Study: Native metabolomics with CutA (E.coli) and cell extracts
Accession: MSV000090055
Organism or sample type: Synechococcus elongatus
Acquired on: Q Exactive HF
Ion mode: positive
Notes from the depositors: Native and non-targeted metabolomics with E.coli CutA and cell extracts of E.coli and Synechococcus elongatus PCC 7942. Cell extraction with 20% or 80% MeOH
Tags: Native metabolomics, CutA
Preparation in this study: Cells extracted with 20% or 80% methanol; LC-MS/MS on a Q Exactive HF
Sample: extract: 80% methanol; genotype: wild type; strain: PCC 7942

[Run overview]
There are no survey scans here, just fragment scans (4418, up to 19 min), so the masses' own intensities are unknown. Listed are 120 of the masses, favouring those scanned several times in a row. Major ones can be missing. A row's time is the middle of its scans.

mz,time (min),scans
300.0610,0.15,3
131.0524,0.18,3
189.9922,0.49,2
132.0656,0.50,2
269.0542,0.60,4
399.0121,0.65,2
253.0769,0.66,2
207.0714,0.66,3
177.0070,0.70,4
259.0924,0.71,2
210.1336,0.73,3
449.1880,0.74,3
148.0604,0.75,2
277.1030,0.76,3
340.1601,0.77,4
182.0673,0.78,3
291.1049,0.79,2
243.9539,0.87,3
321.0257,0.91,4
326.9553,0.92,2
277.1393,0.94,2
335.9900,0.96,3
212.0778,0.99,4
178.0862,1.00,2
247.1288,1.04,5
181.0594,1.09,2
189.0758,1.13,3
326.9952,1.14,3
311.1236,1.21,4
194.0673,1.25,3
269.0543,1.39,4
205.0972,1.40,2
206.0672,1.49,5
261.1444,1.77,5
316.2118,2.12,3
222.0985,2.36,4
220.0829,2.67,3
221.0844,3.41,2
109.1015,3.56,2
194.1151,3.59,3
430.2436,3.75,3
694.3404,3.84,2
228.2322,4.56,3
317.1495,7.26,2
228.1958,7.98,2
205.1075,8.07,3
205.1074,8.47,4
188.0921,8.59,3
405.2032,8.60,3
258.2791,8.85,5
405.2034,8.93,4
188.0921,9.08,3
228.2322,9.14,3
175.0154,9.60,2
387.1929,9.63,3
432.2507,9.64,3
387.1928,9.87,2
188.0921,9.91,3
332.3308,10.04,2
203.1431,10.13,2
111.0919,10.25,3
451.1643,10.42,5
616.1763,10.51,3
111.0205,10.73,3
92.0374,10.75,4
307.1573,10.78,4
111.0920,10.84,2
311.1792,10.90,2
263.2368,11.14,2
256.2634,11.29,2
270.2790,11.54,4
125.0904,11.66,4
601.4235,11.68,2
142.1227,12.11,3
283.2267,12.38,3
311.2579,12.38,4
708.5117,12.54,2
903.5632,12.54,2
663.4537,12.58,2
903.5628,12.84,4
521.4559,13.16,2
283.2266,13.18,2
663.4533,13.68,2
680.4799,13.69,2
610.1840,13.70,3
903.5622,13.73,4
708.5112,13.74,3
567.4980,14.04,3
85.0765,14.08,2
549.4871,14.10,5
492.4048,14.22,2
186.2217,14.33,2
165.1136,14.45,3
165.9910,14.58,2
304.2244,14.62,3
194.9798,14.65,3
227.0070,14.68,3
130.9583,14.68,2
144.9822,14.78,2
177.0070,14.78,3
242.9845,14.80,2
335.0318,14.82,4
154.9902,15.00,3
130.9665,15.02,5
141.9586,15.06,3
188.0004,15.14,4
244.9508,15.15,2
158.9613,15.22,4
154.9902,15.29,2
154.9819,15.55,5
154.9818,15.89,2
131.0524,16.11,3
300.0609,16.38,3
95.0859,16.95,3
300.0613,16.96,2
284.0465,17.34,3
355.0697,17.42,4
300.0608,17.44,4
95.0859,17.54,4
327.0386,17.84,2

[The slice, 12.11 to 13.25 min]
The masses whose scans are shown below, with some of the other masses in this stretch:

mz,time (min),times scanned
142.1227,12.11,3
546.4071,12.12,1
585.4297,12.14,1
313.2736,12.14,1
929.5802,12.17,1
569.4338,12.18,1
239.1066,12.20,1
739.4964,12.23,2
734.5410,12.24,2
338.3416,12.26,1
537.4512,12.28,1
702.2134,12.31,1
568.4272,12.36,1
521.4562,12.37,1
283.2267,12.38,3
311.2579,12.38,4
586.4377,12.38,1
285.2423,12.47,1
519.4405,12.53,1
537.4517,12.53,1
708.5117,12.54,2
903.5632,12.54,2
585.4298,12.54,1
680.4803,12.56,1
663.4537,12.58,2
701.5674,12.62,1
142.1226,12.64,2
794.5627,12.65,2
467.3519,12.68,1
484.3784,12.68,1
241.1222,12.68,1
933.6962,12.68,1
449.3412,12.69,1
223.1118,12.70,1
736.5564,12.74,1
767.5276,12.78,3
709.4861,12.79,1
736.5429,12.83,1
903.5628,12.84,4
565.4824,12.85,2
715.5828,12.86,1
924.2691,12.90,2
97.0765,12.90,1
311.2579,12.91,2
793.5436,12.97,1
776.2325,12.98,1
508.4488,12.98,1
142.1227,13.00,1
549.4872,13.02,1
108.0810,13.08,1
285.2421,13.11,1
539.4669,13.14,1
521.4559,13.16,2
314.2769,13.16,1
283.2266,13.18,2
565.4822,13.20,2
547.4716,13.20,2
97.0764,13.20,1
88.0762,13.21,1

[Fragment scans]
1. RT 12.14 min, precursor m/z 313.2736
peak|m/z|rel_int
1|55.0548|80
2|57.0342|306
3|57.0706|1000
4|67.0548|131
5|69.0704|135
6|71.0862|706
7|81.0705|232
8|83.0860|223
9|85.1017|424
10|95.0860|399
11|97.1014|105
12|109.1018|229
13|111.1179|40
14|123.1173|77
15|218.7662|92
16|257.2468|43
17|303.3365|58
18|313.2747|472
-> Probably MG 16:0, C19H38O4, as [M+H-H2O]+.
Peak formulas, by exact mass:
  55.0548 C4H7+
  57.0342 C3H5O+
  57.0706 C4H9+
  67.0548 C5H7+
  69.0704 C5H9+
  71.0862 C5H11+
  81.0705 C6H9+
  83.0860 C6H11+
  85.1017 C6H13+
  95.0860 C7H11+
  97.1014 C7H13+
  109.1018 C8H13+
  123.1173 C9H15+
  313.2747 precursor

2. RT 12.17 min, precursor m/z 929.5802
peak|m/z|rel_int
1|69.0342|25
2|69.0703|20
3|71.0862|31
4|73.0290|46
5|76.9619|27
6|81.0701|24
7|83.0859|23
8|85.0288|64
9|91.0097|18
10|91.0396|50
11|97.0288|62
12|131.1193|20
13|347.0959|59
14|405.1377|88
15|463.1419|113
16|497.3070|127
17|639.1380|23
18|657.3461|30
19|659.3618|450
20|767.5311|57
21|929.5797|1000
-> Mass differences fit C6H10O5 to 767.5311. Low-mass fragments fit 97.0288 C5H5O2+, 91.0396 C3H7O3+, 85.0288 C4H5O2+, 83.0859 C6H11+, 81.0701 C6H9+, 73.0290 C3H5O2+. Formula: undetermined. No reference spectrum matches.

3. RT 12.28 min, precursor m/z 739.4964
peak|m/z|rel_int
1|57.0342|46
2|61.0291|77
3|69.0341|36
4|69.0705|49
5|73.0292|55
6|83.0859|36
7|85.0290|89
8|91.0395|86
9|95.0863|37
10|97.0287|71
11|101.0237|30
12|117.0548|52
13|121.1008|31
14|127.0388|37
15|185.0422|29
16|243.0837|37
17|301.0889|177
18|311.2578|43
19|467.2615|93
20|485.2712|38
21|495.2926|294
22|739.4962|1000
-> Low-mass fragments fit 127.0388 C6H7O3+, 117.0548 C5H9O3+, 101.0237 C4H5O3+, 97.0287 C5H5O2+, 91.0395 C3H7O3+, 85.0290 C4H5O2+, 83.0859 C6H11+, 69.0705 C5H9+. Formula: undetermined. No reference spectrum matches.

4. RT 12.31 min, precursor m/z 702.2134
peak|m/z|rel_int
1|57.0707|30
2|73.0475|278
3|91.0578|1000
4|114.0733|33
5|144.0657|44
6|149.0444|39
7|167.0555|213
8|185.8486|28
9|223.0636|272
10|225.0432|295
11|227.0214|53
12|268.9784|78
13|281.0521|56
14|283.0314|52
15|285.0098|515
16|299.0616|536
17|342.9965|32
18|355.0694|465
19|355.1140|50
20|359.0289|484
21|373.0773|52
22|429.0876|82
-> Likely siloxane background ion.

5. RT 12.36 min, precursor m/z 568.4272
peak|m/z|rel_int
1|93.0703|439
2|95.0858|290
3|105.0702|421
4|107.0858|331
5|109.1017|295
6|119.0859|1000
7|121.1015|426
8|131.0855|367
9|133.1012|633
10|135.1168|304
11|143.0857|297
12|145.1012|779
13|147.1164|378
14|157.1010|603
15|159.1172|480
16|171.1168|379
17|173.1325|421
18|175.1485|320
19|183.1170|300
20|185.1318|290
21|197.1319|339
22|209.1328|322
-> Low-mass fragments fit 173.1325 C13H17+, 171.1168 C13H15+, 159.1172 C12H15+, 145.1012 C11H13+, 143.0857 C11H11+, 135.1168 C10H15+, 133.1012 C10H13+, 131.0855 C10H11+, 121.1015 C9H13+, 119.0859 C9H11+, 109.1017 C8H13+, 107.0858 C8H11+, 105.0702 C8H9+, 95.0858 C7H11+, 93.0703 C7H9+. Formula: undetermined. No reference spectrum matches.

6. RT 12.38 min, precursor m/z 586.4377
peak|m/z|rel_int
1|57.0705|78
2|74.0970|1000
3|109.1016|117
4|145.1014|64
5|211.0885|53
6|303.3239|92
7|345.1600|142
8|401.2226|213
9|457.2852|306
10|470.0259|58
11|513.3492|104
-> Low-mass fragments fit 145.1014 C11H13+, 109.1016 C8H13+, 74.0970 C4H12N+, 57.0705 C4H9+. Formula: undetermined. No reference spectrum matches.

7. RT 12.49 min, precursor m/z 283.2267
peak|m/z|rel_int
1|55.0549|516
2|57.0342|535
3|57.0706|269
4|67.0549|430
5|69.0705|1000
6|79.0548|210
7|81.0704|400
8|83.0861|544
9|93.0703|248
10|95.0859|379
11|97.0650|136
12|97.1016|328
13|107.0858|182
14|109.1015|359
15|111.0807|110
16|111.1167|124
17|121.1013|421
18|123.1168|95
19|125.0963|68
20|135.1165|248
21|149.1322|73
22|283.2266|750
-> Ion C17H31O3+, likely [M+H-H2O]+ of C17H32O4; structure open. Likely class: Glycerolipids.
Peak formulas, by exact mass:
  55.0549 C4H7+
  57.0342 C3H5O+
  57.0706 C4H9+
  67.0549 C5H7+
  69.0705 C5H9+
  79.0548 C6H7+
  81.0704 C6H9+
  83.0861 C6H11+
  93.0703 C7H9+
  95.0859 C7H11+
  97.0650 C6H9O+
  97.1016 C7H13+
  107.0858 C8H11+
  109.1015 C8H13+
  111.0807 C7H11O+
  111.1167 C8H15+
  121.1013 C9H13+
  123.1168 C9H15+
  125.0963 C8H13O+
  135.1165 C10H15+
  149.1322 C11H17+
  283.2266 precursor

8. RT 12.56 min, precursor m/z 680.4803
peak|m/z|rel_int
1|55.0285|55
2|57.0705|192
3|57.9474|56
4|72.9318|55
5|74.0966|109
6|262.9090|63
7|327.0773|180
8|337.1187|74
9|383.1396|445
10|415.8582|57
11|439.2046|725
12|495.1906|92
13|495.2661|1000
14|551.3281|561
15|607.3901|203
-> [M+NH4]+ of C42H63O4P; best candidate, uncertain: Tris(2,4-di-tert-butylphenyl)phosphate, CC(C)(C)c1ccc(OP(=O)(Oc2ccc(C(C)(C)C)cc2C(C)(C)C)Oc2ccc(C(C)(C)C)cc2C(C)(C)C)c(C(C)(C)C)c1.
Candidates for C42H63O4P [M+NH4]+, with the chance of each:
  Tris(2,4-di-tert-butylphenyl)phosphate, CC(C)(C)c1ccc(OP(=O)(Oc2ccc(C(C)(C)C)cc2C(C)(C)C)Oc2ccc(C(C)(C)C)cc2C(C)(C)C)c(C(C)(C)C)c1: 60%
  other: 40%
Peak formulas, by exact mass:
  57.0705 C4H9+
  439.2046 C26H32O4P+
  495.2661 C30H40O4P+

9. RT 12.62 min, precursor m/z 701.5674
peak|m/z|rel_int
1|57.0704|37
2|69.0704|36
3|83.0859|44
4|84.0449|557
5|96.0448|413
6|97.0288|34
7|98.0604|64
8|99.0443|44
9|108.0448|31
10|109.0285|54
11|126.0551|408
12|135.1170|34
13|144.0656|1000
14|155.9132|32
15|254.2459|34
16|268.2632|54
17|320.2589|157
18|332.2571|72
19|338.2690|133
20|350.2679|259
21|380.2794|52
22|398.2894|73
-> Candidate ion formulas, none certain: C39H77N2O8+ 0.76. Under C39H77N2O8+: peaks explained: 380.2794 C22H38NO4+, 338.2690 C20H36NO3+, 320.2589 C20H34NO2+, 268.2632 C17H34NO+, 144.0656 C6H10NO3+, 126.0551 C6H8NO2+, 109.0285 C6H5O2+, 99.0443 C5H7O2+, 98.0604 C5H8NO+, 96.0448 C5H6NO+, 84.0449 C4H6NO+, 83.0859 C6H11+. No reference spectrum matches.

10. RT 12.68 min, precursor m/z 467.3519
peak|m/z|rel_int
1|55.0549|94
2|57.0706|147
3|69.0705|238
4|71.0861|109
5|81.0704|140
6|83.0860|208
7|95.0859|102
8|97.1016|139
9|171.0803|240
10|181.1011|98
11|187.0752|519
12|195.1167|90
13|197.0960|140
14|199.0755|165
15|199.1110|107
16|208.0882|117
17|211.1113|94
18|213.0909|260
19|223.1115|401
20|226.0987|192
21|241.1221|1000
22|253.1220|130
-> Ion C31H47O3+, likely [M+H]+ of C31H46O3; structure open. Likely class: Prenol lipids.
Candidates for C31H46O3 [M+H]+, with the chance of each:
  Phytonadione epoxide, (E,2S,3R)-, CC(=CCC12OC1(C)C(=O)c1ccccc1C2=O)CCCC(C)CCCC(C)CCCC(C)C: 18%
  omega-hydroxyphylloquinone, CC(=CCC1=C(C)C(=O)c2ccccc2C1=O)CCCC(C)CCCC(C)CCCC(C)CO: 9%
  CC(=CCC1=C(C)C(=O)c2ccccc2C1=O)CC(O)CC(C)CCCC(C)CCCC(C)C: 6%
  other: 67%
Peak formulas, by exact mass:
  55.0549 C4H7+
  57.0706 C4H9+
  69.0705 C5H9+
  71.0861 C5H11+
  81.0704 C6H9+
  83.0860 C6H11+
  95.0859 C7H11+
  97.1016 C7H13+
  171.0803 C12H11O+
  181.1011 C14H13+
  187.0752 C12H11O2+
  195.1167 C15H15+
  197.0960 C14H13O+
  199.0755 C13H11O2+
  208.0882 C15H12O+•
  211.1113 C15H15O+
  213.0909 C14H13O2+
  223.1115 C16H15O+
  226.0987 C15H14O2+•
  241.1221 C16H17O2+
  253.1220 C17H17O2+

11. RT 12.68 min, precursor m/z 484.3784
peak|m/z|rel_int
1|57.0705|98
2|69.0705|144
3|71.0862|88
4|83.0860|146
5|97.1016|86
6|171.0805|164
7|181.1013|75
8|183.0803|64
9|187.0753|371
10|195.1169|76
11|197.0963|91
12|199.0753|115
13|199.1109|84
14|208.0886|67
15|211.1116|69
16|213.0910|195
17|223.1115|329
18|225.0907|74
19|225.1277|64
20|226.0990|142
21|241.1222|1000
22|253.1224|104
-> Elutes with scan 10, and the two masses fit one molecule, C31H46O3, as [M+H]+ there and [M+NH4]+ here. The ion is then C31H50NO3+.
Candidates for C31H46O3 [M+NH4]+, with the chance of each:
  omega-hydroxyphylloquinone, CC(=CCC1=C(C)C(=O)c2ccccc2C1=O)CCCC(C)CCCC(C)CCCC(C)CO: 11%
  Phytonadione epoxide, (E,2S,3R)-, CC(=CCC12OC1(C)C(=O)c1ccccc1C2=O)CCCC(C)CCCC(C)CCCC(C)C: 11%
  CC(=CCC1=C(C)C(=O)c2ccccc2C1=O)CC(O)CC(C)CCCC(C)CCCC(C)C: 4%
  CC1=C(CC2OC2(C)CCCC(C)CCCC(C)CCCC(C)C)C(=O)c2ccccc2C1=O: 3%
  other: 71%
Peak formulas, by exact mass:
  57.0705 C4H9+
  69.0705 C5H9+
  71.0862 C5H11+
  83.0860 C6H11+
  97.1016 C7H13+
  171.0805 C12H11O+
  181.1013 C14H13+
  183.0803 C13H11O+
  187.0753 C12H11O2+
  195.1169 C15H15+
  197.0963 C14H13O+
  199.0753 C13H11O2+
  211.1116 C15H15O+
  213.0910 C14H13O2+
  223.1115 C16H15O+
  225.0907 C15H13O2+
  225.1277 C16H17O+
  226.0990 C15H14O2+•
  241.1222 C16H17O2+
  253.1224 C17H17O2+

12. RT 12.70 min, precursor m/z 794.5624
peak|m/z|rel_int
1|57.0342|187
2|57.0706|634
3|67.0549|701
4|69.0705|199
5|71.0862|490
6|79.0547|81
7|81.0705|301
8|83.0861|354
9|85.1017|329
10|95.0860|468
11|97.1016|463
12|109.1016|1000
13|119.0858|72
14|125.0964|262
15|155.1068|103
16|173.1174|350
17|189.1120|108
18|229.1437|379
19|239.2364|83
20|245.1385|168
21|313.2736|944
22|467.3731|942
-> Low-mass fragments fit 173.1174 C9H17O3+, 155.1068 C9H15O2+, 125.0964 C8H13O+, 119.0858 C9H11+, 109.1016 C8H13+, 97.1016 C7H13+, 95.0860 C7H11+, 85.1017 C6H13+, 83.0861 C6H11+, 81.0705 C6H9+, 79.0547 C6H7+, 69.0705 C5H9+. Formula: undetermined. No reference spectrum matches.

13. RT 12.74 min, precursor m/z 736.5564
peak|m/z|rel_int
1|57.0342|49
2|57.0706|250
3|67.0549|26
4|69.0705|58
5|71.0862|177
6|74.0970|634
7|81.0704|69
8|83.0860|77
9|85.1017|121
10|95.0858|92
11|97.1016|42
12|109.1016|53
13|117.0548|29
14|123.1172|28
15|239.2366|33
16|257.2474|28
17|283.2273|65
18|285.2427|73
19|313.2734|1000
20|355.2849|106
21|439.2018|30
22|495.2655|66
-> Low-mass fragments fit 109.1016 C8H13+, 95.0858 C7H11+, 85.1017 C6H13+, 83.0860 C6H11+, 81.0704 C6H9+, 74.0970 C4H12N+, 71.0862 C5H11+, 69.0705 C5H9+. Formula: undetermined. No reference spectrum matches.

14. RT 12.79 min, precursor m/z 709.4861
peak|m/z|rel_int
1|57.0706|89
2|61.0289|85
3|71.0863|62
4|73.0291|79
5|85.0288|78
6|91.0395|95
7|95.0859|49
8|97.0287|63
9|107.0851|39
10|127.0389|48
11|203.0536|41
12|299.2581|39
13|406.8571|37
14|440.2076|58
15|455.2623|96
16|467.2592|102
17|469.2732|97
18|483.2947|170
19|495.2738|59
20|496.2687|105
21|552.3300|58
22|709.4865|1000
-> Low-mass fragments fit 127.0389 C6H7O3+, 97.0287 C5H5O2+, 95.0859 C7H11+, 91.0395 C3H7O3+, 85.0288 C4H5O2+, 61.0289 C2H5O2+. Formula: undetermined. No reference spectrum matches.

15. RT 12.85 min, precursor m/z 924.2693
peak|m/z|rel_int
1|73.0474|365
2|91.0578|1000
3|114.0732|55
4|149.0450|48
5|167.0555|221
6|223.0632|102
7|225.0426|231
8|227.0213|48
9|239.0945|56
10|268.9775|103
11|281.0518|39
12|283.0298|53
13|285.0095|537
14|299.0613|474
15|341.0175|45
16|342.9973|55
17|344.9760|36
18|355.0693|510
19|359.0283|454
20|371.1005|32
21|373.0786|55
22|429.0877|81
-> Likely siloxane background ion.

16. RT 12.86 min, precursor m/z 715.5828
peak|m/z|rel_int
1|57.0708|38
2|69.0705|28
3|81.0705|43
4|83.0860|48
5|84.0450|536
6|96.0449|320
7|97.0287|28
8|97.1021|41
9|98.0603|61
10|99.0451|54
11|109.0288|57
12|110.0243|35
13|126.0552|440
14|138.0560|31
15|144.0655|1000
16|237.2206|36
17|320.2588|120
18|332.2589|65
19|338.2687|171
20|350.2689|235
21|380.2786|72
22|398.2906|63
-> Candidate ion formulas, none certain: C40H79N2O8+ 0.59. Under C40H79N2O8+: fragments: 398.2906 C22H40NO5+, 350.2689 C21H36NO3+, 332.2589 C21H34NO2+, 320.2588 C20H34NO2+, 144.0655 C6H10NO3+, 126.0552 C6H8NO2+, 109.0288 C6H5O2+, 99.0451 C5H7O2+, 98.0603 C5H8NO+, 97.1021 C7H13+, 96.0449 C5H6NO+, 84.0450 C4H6NO+, 83.0860 C6H11+, 81.0705 C6H9+. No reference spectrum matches.

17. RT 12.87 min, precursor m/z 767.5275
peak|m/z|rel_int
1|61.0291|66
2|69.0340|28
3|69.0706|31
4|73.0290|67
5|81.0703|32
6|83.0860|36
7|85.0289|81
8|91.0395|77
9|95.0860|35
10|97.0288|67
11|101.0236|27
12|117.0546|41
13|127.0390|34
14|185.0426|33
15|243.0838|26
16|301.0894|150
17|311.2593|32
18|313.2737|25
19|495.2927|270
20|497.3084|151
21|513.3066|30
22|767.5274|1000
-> Low-mass fragments fit 127.0390 C6H7O3+, 117.0546 C5H9O3+, 101.0236 C4H5O3+, 97.0288 C5H5O2+, 95.0860 C7H11+, 91.0395 C3H7O3+, 85.0289 C4H5O2+, 83.0860 C6H11+, 81.0703 C6H9+, 73.0290 C3H5O2+, 69.0340 C4H5O+. Formula: undetermined. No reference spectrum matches.

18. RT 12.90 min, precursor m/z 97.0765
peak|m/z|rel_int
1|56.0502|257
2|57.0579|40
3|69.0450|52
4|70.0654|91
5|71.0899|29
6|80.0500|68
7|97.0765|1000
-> Mass differences fit NH3 to 80.0500, HCN to 70.0654, C2H4 to 69.0450. Low-mass fragments fit 80.0500 C5H6N+, 70.0654 C4H8N+, 69.0450 C3H5N2+. Commonly read as 70.0654 (proline immonium), though other structures fit. Formula: undetermined. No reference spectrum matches.

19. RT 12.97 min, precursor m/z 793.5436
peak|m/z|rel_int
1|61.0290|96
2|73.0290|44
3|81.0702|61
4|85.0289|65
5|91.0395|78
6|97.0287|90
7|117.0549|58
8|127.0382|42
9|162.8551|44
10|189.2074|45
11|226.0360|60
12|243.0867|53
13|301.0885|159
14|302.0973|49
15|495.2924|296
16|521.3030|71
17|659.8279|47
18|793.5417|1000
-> Low-mass fragments fit 117.0549 C5H9O3+, 97.0287 C5H5O2+, 91.0395 C3H7O3+, 85.0289 C4H5O2+, 81.0702 C6H9+, 73.0290 C3H5O2+, 61.0290 C2H5O2+. Formula: undetermined. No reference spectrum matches.

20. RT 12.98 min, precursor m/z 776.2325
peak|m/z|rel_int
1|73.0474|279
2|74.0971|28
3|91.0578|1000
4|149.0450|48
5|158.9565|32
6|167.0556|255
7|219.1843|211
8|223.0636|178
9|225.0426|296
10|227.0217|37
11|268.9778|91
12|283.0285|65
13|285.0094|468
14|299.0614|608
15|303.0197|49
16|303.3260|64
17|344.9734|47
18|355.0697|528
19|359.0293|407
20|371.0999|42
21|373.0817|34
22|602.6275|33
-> Likely siloxane background ion.

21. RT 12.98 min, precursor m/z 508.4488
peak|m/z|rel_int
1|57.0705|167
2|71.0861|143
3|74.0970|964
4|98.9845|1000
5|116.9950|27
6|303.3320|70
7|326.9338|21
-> Low-mass fragments fit 74.0970 C4H12N+, 71.0861 C5H11+. Formula: undetermined. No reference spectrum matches.

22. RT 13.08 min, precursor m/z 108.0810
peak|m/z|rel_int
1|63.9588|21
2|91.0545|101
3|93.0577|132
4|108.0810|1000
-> Ion C7H10N+, likely [M+H]+ of C7H9N; structure open.
Candidates for C7H9N [M+H]+, with the chance of each:
  o-Toluidine, Cc1ccccc1N: 15%
  4-Methylaniline, Cc1ccc(N)cc1: 11%
  other: 74%
Peak formulas, by exact mass:
  91.0545 C7H7+ (loss of NH3)
  93.0577 C6H7N+•
  108.0810 precursor

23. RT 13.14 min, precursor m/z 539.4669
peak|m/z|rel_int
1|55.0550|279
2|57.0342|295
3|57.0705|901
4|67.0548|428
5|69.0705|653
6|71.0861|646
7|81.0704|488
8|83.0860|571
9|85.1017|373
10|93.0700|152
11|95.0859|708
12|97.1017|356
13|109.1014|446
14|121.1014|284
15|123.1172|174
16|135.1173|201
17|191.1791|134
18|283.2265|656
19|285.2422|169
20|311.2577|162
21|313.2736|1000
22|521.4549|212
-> Ion C33H63O5+, likely [M+H]+ of C33H62O5; structure open. Likely class: Glycerolipids.
Peak formulas, by exact mass:
  55.0550 C4H7+
  57.0342 C3H5O+
  57.0705 C4H9+
  67.0548 C5H7+
  69.0705 C5H9+
  71.0861 C5H11+
  81.0704 C6H9+
  83.0860 C6H11+
  85.1017 C6H13+
  93.0700 C7H9+
  95.0859 C7H11+
  97.1017 C7H13+
  109.1014 C8H13+
  121.1014 C9H13+
  123.1172 C9H15+
  135.1173 C10H15+
  191.1791 C14H23+
  283.2265 C17H31O3+
  285.2422 C17H33O3+
  313.2736 C19H37O3+

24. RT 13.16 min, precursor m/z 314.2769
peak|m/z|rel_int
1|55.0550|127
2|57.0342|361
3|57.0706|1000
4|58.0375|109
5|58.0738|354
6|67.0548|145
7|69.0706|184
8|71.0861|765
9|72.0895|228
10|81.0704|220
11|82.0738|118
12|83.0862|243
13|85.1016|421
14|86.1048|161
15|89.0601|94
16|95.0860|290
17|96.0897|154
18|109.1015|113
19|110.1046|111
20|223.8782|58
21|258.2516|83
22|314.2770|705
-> A weak lead: MG 16:0, C19H38O4, [M+H-H2O]+. The selected precursor is its M+1 isotope peak.

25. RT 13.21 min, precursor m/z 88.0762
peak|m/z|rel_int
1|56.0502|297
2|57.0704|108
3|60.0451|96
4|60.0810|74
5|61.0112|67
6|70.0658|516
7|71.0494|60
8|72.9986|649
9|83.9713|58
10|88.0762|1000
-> Mass differences fit H2O to 70.0658, CO to 60.0810, C2H4 to 60.0451, CH4O to 56.0502. Low-mass fragments fit 71.0494 C4H7O+, 70.0658 C4H8N+, 60.0810 C3H10N+, 57.0704 C4H9+. Commonly read as 70.0658 (proline immonium), though other structures fit. Formula: undetermined. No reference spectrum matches.

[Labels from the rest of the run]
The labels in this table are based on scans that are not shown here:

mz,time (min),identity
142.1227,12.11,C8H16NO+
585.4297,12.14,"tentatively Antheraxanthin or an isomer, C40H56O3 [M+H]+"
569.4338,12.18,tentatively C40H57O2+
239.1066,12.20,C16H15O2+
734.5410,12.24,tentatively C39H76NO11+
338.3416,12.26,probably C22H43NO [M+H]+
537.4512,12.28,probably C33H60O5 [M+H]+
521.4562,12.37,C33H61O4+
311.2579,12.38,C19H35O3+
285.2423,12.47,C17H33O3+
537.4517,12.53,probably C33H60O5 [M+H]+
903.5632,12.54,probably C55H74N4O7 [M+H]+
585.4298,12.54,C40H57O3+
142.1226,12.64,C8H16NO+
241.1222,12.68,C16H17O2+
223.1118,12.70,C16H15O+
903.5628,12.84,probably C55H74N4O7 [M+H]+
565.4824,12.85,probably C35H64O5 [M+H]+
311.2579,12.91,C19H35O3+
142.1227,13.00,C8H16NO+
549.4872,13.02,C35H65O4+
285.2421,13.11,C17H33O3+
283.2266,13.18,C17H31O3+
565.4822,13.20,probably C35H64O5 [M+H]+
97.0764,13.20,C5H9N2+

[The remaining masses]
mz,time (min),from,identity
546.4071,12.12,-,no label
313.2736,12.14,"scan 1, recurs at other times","likely MG 16:0, C19H38O4 [M+H-H2O]+ (perhaps background, or a peak's tail)"
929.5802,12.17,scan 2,no label
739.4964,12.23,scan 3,no label
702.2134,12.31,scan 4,probably a siloxane background ion
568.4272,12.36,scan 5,no label
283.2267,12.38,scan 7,probably C17H32O4 [M+H-H2O]+
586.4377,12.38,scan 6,no label
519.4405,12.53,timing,probably [M+H-H2O]+ of the molecule that gives 537.4517 (C33H60O5)
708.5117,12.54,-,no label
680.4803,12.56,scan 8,"tentatively Tris(2,4-di-tert-butylphenyl)phosphate, C42H63O4P [M+NH4]+, usually a lab contaminant"
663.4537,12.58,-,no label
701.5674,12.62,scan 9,no label
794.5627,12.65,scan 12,no label
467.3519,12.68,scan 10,probably C31H46O3 [M+H]+
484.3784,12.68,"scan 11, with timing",probably [M+NH4]+ of the molecule that gives 467.3519 (C31H46O3)
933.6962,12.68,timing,probably [2M+H]+ of the molecule that gives 467.3519 (C31H46O3)
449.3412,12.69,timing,probably [M+H-H2O]+ of the molecule that gives 467.3519 (C31H46O3)
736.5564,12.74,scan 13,no label
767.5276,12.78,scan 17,no label
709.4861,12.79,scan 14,no label
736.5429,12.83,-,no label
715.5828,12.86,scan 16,no label
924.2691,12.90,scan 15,probably a siloxane background ion
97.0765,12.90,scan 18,no label
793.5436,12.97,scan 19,no label
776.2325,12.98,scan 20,probably a siloxane background ion
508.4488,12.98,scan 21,no label
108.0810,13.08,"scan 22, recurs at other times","probably C7H9N [M+H]+ (perhaps background, or a peak's tail)"
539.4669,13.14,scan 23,probably C33H62O5 [M+H]+
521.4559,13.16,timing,probably [M+H-H2O]+ of the molecule that gives 539.4669 (C33H62O5)
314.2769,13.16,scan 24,perhaps an isotope peak of C19H37O3+
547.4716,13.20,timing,probably [M+H-H2O]+ of the molecule that gives 565.4822 (C35H64O5)
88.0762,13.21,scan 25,no label

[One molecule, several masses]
- At 12.53 min, 2 masses probably come from one molecule, C33H60O5: 537.4517 [M+H]+ and 519.4405 [M+H-H2O]+.
- At 12.68 min, 4 masses probably come from one molecule, C31H46O3: 467.3519 [M+H]+, 484.3784 [M+NH4]+, 449.3412 [M+H-H2O]+ and 933.6962 [2M+H]+.
- At 13.14 min, 2 masses probably come from one molecule, C33H62O5: 539.4669 [M+H]+ and 521.4559 [M+H-H2O]+.
- At 13.20 min, 2 masses probably come from one molecule, C35H64O5: 565.4822 [M+H]+ and 547.4716 [M+H-H2O]+.